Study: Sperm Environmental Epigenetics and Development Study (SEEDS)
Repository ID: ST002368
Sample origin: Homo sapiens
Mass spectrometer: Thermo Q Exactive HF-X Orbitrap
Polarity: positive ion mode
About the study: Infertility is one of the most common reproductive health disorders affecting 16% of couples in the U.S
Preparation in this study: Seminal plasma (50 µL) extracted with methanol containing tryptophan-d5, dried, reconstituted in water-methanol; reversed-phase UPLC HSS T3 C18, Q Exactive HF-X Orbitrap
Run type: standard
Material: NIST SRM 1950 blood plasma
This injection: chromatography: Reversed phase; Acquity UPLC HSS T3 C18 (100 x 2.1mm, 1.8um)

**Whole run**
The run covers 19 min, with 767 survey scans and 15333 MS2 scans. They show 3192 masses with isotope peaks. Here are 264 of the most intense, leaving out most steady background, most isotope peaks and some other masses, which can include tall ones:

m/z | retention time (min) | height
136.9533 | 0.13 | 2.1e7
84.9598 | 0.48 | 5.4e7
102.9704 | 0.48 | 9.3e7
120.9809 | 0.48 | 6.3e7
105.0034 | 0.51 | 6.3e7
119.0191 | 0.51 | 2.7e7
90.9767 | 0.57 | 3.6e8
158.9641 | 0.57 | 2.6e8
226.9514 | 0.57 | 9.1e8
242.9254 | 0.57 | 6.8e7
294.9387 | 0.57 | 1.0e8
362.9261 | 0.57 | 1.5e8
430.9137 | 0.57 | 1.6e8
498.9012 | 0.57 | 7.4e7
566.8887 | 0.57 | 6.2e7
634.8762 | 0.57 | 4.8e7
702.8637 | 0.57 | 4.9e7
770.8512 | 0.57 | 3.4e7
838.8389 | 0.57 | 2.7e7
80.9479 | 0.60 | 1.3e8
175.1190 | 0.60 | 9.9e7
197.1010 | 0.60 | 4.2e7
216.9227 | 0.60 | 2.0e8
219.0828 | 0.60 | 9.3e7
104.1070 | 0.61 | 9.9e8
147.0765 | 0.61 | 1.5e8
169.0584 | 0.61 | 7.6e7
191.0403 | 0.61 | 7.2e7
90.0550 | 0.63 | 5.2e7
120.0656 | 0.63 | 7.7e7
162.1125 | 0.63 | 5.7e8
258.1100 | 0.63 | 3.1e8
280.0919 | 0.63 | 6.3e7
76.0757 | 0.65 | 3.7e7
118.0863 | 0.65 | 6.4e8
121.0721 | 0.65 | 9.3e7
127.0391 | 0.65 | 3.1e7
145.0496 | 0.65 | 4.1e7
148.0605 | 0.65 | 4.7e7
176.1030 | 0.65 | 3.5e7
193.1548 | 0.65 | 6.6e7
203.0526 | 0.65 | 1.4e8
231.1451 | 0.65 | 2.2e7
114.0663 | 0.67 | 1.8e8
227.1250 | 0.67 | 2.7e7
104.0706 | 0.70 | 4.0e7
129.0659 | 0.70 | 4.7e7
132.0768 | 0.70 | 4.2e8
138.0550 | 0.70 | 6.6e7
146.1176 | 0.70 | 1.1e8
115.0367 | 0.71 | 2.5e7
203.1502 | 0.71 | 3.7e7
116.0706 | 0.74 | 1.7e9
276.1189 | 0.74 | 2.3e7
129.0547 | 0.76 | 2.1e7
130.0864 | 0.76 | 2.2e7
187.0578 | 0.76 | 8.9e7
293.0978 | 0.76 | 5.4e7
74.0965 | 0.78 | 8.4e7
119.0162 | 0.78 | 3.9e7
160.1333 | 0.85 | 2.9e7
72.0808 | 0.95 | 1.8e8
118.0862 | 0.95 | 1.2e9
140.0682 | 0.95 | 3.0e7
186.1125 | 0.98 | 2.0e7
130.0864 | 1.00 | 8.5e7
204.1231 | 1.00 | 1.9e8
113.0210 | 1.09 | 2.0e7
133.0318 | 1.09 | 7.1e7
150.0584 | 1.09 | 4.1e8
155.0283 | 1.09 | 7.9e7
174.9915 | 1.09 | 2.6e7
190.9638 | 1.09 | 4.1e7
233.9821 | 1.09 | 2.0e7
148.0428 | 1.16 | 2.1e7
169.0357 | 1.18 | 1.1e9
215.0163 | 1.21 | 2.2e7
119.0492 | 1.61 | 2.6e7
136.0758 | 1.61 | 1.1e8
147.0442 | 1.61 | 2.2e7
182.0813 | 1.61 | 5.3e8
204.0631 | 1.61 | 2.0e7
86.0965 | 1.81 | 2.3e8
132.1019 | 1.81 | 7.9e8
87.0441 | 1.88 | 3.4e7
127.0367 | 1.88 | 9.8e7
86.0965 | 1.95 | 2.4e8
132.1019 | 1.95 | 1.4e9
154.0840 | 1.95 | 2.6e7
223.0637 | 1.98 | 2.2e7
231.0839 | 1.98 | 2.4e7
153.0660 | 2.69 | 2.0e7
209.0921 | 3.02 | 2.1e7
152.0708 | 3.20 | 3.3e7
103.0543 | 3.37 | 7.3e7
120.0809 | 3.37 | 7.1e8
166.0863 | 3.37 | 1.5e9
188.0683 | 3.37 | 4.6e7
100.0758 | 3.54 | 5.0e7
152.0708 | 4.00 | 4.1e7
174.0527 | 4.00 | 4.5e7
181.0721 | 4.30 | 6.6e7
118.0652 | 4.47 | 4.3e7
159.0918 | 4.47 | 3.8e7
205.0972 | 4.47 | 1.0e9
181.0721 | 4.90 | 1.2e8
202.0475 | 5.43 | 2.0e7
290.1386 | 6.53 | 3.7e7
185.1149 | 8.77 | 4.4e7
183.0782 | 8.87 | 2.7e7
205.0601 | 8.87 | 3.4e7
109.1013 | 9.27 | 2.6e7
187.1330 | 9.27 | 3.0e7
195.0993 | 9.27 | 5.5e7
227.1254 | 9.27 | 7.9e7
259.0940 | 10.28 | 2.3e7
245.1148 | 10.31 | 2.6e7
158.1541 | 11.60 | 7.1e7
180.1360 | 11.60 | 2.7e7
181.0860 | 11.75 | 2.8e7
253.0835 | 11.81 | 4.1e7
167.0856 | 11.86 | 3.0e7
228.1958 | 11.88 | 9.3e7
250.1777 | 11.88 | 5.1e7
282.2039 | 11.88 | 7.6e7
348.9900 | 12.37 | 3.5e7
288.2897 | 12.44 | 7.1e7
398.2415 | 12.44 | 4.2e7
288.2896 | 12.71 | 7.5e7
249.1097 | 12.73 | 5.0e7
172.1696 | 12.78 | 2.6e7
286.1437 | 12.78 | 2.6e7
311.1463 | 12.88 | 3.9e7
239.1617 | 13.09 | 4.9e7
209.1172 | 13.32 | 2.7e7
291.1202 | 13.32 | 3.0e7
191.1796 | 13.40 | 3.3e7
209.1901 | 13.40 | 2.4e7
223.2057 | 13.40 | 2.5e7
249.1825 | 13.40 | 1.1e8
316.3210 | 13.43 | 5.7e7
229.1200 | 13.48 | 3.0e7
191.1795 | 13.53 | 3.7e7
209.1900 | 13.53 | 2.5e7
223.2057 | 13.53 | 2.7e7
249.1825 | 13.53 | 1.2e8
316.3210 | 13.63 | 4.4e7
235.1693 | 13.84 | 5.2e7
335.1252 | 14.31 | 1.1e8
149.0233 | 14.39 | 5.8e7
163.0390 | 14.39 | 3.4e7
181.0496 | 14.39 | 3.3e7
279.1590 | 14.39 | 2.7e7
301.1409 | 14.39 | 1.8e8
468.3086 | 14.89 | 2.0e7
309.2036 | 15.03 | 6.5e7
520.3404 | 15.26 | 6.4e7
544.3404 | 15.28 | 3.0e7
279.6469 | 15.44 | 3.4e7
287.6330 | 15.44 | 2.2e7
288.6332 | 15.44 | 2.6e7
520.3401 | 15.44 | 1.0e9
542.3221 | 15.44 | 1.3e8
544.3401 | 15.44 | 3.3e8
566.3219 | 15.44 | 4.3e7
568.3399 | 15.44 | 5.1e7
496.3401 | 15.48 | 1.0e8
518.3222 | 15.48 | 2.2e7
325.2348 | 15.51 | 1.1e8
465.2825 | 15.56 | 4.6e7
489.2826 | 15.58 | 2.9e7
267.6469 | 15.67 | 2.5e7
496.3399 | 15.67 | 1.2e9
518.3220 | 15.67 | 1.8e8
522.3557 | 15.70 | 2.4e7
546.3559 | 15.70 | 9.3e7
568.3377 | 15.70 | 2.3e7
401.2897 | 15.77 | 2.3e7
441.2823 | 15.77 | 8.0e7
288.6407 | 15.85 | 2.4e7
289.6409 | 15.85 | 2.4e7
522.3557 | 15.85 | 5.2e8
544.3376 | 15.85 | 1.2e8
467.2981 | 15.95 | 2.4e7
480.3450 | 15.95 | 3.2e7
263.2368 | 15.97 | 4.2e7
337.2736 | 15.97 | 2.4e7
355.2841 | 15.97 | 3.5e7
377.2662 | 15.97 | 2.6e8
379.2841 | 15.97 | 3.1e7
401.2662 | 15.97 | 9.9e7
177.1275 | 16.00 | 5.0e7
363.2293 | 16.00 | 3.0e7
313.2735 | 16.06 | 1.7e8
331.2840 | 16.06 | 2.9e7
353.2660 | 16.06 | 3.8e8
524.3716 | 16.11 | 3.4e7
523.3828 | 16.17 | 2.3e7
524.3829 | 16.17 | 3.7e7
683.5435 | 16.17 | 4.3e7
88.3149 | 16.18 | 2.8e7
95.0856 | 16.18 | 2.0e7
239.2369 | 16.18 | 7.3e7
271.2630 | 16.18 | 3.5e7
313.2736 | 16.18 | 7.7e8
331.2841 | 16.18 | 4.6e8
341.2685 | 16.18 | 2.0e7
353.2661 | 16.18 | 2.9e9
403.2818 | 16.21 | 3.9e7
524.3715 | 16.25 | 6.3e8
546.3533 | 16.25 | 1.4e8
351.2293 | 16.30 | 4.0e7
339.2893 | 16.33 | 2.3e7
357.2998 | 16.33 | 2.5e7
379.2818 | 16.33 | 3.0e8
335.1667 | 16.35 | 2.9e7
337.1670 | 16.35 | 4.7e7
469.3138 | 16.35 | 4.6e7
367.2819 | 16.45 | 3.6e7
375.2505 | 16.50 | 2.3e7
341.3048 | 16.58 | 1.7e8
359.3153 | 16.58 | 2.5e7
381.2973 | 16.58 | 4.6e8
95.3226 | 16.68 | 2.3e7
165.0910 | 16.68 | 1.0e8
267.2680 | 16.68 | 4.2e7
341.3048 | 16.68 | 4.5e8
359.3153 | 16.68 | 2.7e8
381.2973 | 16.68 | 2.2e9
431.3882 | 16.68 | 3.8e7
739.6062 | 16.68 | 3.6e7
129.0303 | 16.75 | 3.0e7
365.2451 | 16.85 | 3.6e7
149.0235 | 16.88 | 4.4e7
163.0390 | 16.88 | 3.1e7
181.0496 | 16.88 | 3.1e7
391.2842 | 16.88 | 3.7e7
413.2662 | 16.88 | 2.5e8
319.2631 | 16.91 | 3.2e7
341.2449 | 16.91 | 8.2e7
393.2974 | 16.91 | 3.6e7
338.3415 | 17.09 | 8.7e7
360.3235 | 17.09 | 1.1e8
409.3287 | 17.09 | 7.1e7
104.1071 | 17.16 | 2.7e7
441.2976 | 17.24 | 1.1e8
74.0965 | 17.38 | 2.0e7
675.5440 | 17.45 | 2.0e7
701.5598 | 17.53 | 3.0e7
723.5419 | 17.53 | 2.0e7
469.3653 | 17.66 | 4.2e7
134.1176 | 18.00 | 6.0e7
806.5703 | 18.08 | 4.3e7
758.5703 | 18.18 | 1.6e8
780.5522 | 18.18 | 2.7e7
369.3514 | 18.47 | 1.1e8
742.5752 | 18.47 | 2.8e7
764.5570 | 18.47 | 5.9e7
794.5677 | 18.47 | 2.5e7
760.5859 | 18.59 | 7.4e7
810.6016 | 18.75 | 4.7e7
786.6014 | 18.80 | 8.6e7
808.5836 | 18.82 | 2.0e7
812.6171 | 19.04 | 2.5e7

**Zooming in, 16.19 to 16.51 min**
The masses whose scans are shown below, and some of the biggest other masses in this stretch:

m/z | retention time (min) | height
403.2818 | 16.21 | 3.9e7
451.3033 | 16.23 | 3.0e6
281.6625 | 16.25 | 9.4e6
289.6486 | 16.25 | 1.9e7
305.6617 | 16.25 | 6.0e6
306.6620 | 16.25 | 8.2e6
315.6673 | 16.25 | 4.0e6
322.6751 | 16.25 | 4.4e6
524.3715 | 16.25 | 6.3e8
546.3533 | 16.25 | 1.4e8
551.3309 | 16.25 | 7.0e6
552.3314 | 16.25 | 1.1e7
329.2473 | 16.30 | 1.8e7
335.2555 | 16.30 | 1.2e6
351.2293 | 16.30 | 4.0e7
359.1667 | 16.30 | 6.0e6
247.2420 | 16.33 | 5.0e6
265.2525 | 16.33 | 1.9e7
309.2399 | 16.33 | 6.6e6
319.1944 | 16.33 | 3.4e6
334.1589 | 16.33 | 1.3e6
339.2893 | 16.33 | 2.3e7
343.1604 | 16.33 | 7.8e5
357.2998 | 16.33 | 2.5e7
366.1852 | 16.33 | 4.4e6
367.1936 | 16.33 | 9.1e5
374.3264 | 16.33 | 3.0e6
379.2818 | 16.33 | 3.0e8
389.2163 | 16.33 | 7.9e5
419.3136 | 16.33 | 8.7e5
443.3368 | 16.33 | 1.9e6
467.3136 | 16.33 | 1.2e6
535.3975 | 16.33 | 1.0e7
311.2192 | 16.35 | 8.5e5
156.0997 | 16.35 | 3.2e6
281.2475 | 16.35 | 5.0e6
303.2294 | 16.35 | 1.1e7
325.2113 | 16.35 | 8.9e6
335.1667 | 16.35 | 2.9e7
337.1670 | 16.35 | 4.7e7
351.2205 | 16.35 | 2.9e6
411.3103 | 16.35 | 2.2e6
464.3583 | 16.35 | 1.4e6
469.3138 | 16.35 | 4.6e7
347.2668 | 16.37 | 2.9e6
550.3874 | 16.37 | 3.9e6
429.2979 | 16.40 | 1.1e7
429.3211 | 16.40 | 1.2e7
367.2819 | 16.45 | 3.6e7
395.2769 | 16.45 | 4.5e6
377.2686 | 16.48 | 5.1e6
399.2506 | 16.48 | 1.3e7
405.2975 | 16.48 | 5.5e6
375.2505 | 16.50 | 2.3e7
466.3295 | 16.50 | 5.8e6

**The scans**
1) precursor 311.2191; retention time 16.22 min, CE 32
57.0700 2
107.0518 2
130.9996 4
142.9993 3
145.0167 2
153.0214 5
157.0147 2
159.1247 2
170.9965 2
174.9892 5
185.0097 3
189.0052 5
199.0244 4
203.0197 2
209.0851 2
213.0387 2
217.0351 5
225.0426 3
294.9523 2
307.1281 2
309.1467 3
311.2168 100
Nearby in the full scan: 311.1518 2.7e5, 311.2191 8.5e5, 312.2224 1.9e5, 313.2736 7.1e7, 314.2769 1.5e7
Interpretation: Reads as siloxane background ion. This scan alone may not settle the call. (p = 0.93)

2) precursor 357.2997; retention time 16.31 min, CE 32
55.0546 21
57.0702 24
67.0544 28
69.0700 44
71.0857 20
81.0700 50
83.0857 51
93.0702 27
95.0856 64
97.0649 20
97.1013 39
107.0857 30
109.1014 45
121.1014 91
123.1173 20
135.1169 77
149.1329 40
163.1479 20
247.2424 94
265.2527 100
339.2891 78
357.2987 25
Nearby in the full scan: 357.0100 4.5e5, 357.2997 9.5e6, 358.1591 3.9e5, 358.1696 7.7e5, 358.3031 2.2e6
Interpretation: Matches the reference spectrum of MG 18:1: C21H40O4, ion [M+H]+. (monoacylglycerol).
Fragment ions:
- 55.0546 C4H7+
- 57.0702 C4H9+
- 67.0544 C5H7+
- 69.0700 C5H9+
- 71.0857 C5H11+
- 81.0700 C6H9+
- 83.0857 C6H11+
- 93.0702 C7H9+
- 95.0856 C7H11+
- 97.0649 C6H9O+
- 97.1013 C7H13+
- 107.0857 C8H11+
- 109.1014 C8H13+
- 121.1014 C9H13+
- 123.1173 C9H15+
- 135.1169 C10H15+
- 149.1329 C11H17+
- 163.1479 C12H19+
- 247.2424 C18H31+
- 265.2527 C18H33O+ (loss of C3H8O3)
- 339.2891 C21H39O3+ (loss of H2O)
- 357.2987 C21H41O4+ (precursor)

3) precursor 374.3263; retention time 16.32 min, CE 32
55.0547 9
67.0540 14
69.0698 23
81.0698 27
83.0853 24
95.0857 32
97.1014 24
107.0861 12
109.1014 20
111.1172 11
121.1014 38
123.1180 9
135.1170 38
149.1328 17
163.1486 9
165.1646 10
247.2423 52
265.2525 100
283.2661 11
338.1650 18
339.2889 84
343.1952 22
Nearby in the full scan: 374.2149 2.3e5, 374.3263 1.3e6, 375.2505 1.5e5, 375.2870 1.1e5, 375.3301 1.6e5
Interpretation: Comes out with scan 2, and the two masses fit one molecule, C21H40O4, as [M+H]+ there and [M+NH4]+ here. Tentative: MG 18:1 (C21H40O4, [M+NH4]+). (monoacylglycerol).
Fragment ions:
- 81.0698 C6H9+
- 83.0853 C6H11+
- 95.0857 C7H11+
- 97.1014 C7H13+
- 107.0861 C8H11+
- 109.1014 C8H13+
- 111.1172 C8H15+
- 121.1014 C9H13+
- 135.1170 C10H15+
- 149.1328 C11H17+
- 163.1486 C12H19+
- 165.1646 C12H21+
- 247.2423 C18H31+
- 265.2525 C18H33O+
- 339.2889 C21H39O3+ (loss of H2O + NH3)

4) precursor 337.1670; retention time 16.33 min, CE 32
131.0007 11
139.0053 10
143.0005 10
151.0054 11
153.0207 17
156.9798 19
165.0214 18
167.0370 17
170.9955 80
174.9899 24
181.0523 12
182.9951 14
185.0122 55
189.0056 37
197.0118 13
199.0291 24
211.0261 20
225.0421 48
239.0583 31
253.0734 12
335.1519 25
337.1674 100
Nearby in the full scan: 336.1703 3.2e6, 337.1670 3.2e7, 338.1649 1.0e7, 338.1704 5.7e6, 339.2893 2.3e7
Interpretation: Reads as metal adduct ion. This scan alone may not settle the call. (p = 0.86)

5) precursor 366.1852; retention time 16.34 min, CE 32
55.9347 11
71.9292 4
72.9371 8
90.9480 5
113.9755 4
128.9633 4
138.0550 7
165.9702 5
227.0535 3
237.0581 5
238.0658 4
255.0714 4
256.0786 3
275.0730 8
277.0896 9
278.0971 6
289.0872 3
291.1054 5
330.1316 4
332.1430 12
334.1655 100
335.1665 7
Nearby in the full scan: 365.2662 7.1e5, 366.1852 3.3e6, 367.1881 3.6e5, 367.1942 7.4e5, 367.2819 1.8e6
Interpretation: Probably not a sample metabolite as such: iron adduct ion, FeC14H35N4OCl+. (p = 0.84)

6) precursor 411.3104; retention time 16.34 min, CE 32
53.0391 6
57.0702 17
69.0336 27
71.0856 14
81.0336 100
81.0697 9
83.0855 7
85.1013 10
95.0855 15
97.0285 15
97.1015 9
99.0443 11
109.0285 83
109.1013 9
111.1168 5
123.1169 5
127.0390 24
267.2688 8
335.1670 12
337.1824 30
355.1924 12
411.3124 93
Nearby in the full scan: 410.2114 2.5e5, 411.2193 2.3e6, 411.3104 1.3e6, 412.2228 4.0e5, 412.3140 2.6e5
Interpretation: Best ion formula, uncertain: C24H43O5+. (p = 0.82) The spectrum may be mixed.
Fragment ions:
- 53.0391 C4H5+
- 57.0702 C4H9+
- 69.0336 C4H5O+
- 71.0856 C5H11+
- 81.0336 C5H5O+
- 81.0697 C6H9+
- 83.0855 C6H11+
- 85.1013 C6H13+
- 95.0855 C7H11+
- 97.0285 C5H5O2+
- 97.1015 C7H13+
- 99.0443 C5H7O2+
- 109.0285 C6H5O2+
- 109.1013 C8H13+
- 111.1168 C8H15+
- 123.1169 C9H15+
- 127.0390 C6H7O3+
- 267.2688 C18H35O+
- 411.3124 C24H43O5+ (precursor)

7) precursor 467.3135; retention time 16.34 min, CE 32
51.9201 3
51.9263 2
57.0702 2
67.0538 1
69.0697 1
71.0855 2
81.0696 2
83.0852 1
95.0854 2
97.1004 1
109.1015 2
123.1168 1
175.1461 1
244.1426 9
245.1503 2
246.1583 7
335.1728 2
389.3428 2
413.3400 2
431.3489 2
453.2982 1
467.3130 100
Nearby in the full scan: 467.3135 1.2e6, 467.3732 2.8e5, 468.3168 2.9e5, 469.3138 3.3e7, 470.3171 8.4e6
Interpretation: Best ion formula, uncertain: C28H44NaO4+. This ion alone may not settle the call. (p = 0.83).
Fragment ions:
- 57.0702 C4H9+
- 67.0538 C5H7+
- 69.0697 C5H9+
- 71.0855 C5H11+
- 81.0696 C6H9+
- 83.0852 C6H11+
- 95.0854 C7H11+
- 97.1004 C7H13+
- 109.1015 C8H13+
- 123.1168 C9H15+
- 244.1426 C14H21NaO2+•
- 453.2982 C27H42NaO4+ (loss of CH2)
- 467.3130 C28H44NaO4+ (precursor)

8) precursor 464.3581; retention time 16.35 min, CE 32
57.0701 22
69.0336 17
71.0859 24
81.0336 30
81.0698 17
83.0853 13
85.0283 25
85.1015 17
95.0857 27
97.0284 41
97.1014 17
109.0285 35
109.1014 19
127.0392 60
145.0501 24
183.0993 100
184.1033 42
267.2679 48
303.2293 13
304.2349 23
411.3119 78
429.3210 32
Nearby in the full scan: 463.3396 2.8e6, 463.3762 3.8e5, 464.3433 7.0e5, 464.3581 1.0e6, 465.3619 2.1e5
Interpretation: Neutral losses: H2O + NH3 to 429.3210. Small ions: 145.0501 C6H9O4+, 127.0392 C6H7O3+, 109.1014 C8H13+, 109.0285 C6H5O2+, 97.1014 C7H13+, 97.0284 C5H5O2+, 95.0857 C7H11+, 85.1015 C6H13+, 85.0283 C4H5O2+, 83.0853 C6H11+, 81.0698 C6H9+, 81.0336 C5H5O+, 71.0859 C5H11+, 69.0336 C4H5O+, 57.0701 C4H9+.

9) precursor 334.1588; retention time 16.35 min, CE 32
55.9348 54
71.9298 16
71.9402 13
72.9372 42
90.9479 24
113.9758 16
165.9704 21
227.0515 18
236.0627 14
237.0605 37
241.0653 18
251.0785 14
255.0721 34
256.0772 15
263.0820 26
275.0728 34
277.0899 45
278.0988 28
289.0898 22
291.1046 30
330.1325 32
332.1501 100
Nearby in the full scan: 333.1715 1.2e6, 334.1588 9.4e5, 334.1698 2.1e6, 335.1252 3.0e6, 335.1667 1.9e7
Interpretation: Not annotated. The spectrum may be mixed.

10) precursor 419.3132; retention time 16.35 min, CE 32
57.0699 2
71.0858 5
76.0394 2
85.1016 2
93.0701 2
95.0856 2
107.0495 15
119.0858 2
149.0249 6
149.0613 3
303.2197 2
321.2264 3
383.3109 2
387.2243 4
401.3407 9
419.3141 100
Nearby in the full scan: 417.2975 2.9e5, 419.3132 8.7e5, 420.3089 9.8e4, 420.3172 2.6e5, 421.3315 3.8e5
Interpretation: Small ions: 119.0858 C9H11+, 107.0495 C7H7O+, 95.0856 C7H11+, 93.0701 C7H9+, 85.1016 C6H13+, 76.0394 C2H6NO2+, 71.0858 C5H11+, 57.0699 C4H9+.

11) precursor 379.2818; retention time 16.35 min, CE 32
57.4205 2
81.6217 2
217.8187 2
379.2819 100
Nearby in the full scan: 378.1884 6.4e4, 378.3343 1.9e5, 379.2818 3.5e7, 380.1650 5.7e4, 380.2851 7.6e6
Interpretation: Comes out with scan 2, and together they fit one molecule, C21H40O4, as [M+H]+ there and [M+Na]+ here. So this ion is probably C21H40NaO4+.

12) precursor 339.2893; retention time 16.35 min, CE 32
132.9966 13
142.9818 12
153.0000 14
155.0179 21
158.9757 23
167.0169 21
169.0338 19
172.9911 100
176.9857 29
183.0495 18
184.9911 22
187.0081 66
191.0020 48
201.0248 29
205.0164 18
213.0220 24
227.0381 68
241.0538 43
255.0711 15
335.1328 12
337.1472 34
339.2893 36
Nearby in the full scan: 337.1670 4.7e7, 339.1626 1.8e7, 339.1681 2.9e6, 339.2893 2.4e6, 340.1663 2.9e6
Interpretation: Elutes with scan 2, and the two masses fit one molecule, C21H40O4, as [M+H]+ there and [M+H-H2O]+ here. That would make the ion C21H39O3+.

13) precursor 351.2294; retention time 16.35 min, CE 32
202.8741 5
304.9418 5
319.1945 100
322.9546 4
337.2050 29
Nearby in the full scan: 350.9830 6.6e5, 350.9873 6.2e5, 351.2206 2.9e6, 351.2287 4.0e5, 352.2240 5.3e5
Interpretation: The ion is C22H32NaO2+. This ion alone may not settle the call. Some main peaks are unassigned, so the spectrum may be mixed. The spectrum may be mixed.

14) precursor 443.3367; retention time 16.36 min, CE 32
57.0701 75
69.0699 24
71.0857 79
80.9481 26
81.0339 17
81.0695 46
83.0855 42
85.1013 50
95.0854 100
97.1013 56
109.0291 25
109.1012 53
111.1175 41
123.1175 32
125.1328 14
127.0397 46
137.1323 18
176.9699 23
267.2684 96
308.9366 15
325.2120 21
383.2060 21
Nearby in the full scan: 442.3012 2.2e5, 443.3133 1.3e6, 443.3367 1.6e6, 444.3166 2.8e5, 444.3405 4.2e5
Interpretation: Best ion formula, uncertain: C25H47O6+. (p = 0.53).
Fragment ions:
- 57.0701 C4H9+
- 69.0699 C5H9+
- 71.0857 C5H11+
- 81.0339 C5H5O+
- 81.0695 C6H9+
- 83.0855 C6H11+
- 85.1013 C6H13+
- 95.0854 C7H11+
- 97.1013 C7H13+
- 109.0291 C6H5O2+
- 109.1012 C8H13+
- 111.1175 C8H15+
- 123.1175 C9H15+
- 125.1328 C9H17+
- 127.0397 C6H7O3+
- 137.1323 C10H17+
- 267.2684 C18H35O+

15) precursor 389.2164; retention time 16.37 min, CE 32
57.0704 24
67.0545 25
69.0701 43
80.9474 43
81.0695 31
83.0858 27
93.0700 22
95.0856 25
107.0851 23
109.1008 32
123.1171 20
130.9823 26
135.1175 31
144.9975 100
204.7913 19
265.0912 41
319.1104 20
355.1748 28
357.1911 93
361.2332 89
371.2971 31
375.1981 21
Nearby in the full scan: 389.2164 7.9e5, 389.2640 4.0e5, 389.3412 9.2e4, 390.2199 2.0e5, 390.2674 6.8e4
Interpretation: Neutral losses: CH4O to 357.1911. Small ions: 123.1171 C9H15+, 109.1008 C8H13+, 107.0851 C8H11+, 95.0856 C7H11+, 93.0700 C7H9+, 83.0858 C6H11+, 81.0695 C6H9+, 69.0701 C5H9+, 67.0545 C5H7+, 57.0704 C4H9+.

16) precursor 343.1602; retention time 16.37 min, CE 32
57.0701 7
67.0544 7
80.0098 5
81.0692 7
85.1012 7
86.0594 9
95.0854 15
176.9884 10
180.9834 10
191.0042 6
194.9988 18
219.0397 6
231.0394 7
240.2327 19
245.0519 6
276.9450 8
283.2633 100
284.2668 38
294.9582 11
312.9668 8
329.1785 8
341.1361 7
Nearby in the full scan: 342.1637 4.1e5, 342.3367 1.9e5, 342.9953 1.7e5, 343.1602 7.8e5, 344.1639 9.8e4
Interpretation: Small ions: 95.0854 C7H11+, 85.1012 C6H13+, 67.0544 C5H7+, 57.0701 C4H9+.

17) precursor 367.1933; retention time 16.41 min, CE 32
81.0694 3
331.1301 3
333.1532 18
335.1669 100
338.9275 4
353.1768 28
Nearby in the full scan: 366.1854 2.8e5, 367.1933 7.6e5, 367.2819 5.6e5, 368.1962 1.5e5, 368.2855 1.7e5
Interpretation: Neutral losses: CH4O to 335.1669. Ranked ion formulas (unconfirmed): C20H31O4S+ 0.46.

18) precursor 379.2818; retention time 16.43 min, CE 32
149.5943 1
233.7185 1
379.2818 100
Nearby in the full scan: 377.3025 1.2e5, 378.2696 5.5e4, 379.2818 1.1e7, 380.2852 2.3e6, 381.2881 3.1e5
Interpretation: Elutes with scan 2, and together they fit one molecule, C21H40O4, as [M+H]+ there and [M+Na]+ here. The ion is then C21H40NaO4+.

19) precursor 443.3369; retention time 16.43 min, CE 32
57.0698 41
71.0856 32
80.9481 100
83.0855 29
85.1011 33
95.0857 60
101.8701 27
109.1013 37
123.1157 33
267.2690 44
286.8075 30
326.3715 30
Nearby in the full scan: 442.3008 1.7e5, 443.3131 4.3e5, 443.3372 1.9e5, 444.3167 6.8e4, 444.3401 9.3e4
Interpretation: Best ion formula, uncertain: C25H47O6+. (p = 0.70) The spectrum may be mixed.
Fragment ions:
- 57.0698 C4H9+
- 71.0856 C5H11+
- 83.0855 C6H11+
- 85.1011 C6H13+
- 95.0857 C7H11+
- 109.1013 C8H13+
- 267.2690 C18H35O+

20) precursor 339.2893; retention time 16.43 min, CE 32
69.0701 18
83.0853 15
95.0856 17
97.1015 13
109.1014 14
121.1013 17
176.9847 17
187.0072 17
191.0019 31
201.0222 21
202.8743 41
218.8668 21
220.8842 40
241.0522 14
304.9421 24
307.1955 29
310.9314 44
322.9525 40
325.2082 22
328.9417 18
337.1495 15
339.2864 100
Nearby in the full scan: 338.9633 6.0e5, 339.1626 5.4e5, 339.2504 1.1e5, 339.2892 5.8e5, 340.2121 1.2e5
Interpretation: Elutes with scan 2, and together they fit one molecule, C21H40O4, as [M+H]+ there and [M+H-H2O]+ here. From this scan alone: Small ions: 121.1013 C9H13+, 109.1014 C8H13+, 97.1015 C7H13+, 95.0856 C7H11+, 83.0853 C6H11+, 69.0701 C5H9+. The spectrum may be mixed.

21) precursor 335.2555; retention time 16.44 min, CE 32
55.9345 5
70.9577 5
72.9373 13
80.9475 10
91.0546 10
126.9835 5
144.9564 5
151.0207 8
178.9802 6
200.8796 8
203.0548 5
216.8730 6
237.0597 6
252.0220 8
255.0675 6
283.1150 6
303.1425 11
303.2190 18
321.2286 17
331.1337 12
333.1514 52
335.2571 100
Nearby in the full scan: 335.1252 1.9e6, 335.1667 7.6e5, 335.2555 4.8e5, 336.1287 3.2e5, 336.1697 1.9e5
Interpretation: Small ions: 91.0546 C7H7+. Commonly read as 91.0546 (benzyl or tropylium), though other structures fit. The spectrum may be mixed.

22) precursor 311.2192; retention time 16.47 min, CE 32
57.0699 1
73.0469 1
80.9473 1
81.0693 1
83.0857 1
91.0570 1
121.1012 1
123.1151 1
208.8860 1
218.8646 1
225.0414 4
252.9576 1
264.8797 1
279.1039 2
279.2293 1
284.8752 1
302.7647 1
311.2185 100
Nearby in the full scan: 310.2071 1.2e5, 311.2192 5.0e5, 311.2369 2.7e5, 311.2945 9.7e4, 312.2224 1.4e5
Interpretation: Reads as siloxane background ion. This scan alone may not settle the call. (p = 0.93) The spectrum may be mixed.

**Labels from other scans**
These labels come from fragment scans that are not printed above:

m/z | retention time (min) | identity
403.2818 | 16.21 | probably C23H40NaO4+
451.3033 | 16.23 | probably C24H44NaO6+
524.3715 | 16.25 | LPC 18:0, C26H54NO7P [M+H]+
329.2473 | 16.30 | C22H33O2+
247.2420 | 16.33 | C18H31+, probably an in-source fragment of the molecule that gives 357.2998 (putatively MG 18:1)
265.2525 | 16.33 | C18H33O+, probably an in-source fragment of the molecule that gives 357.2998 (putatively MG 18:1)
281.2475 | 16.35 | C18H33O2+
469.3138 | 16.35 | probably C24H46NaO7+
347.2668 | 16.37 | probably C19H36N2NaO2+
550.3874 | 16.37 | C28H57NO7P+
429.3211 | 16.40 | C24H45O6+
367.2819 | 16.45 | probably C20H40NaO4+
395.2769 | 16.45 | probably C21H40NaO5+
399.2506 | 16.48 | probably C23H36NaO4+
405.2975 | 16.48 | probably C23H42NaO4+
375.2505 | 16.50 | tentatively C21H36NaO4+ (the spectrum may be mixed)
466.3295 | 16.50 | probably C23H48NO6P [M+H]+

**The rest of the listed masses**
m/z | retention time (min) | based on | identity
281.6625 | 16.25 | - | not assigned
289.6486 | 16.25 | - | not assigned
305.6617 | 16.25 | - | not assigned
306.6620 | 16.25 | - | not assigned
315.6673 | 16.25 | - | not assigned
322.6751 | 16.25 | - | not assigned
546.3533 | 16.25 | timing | probably [M+Na]+ of the molecule that gives 524.3715 (LPC 18:0)
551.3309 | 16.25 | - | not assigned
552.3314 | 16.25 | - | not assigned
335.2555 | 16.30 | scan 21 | not assigned
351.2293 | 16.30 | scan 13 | probably C22H32NaO2+ (the spectrum may be mixed)
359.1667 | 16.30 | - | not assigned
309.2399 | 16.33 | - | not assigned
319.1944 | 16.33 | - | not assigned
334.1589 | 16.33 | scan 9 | not assigned
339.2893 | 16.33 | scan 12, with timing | probably [M+H-H2O]+ of the molecule that gives 357.2998 (putatively MG 18:1)
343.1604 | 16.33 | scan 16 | not assigned
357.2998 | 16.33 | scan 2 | putatively MG 18:1, C21H40O4 [M+H]+
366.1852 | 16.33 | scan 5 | probably an iron adduct ion
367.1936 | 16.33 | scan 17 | not assigned
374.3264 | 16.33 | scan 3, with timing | probably [M+NH4]+ of the molecule that gives 357.2998 (putatively MG 18:1)
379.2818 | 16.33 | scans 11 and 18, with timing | probably [M+Na]+ of the molecule that gives 357.2998 (putatively MG 18:1)
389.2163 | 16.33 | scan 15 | not assigned
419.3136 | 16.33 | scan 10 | not assigned
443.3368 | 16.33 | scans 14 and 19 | tentatively C25H47O6+
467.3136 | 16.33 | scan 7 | tentatively C28H44NaO4+
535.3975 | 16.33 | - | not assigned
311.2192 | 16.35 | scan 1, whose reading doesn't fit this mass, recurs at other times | not assigned (perhaps background, or a peak's tail)
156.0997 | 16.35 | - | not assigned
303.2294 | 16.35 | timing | probably [M+Na]+ of the molecule that gives 281.2475 (C18H32O2)
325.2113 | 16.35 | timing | probably [M+2Na-H]+ of the molecule that gives 281.2475 (C18H32O2)
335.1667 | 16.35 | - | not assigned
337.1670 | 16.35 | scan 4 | probably a metal adduct ion
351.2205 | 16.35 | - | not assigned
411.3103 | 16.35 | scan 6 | tentatively C24H43O5+ (the spectrum may be mixed)
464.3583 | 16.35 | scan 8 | not assigned
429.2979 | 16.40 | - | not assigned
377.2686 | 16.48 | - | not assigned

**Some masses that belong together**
- At 16.25 min, 2 masses probably come from one molecule, LPC 18:0 (C26H54NO7P): 524.3715 [M+H]+ and 546.3533 [M+Na]+.
- At 16.33 min, 6 masses probably come from one molecule, putatively MG 18:1 (C21H40O4): 357.2998 [M+H]+, 379.2818 [M+Na]+, 374.3264 [M+NH4]+, 339.2893 [M+H-H2O]+, 247.2420 fragment and 265.2525 fragment.
- At 16.35 min, 3 masses probably come from one molecule, C18H32O2: 281.2475 [M+H]+, 303.2294 [M+Na]+ and 325.2113 [M+2Na-H]+.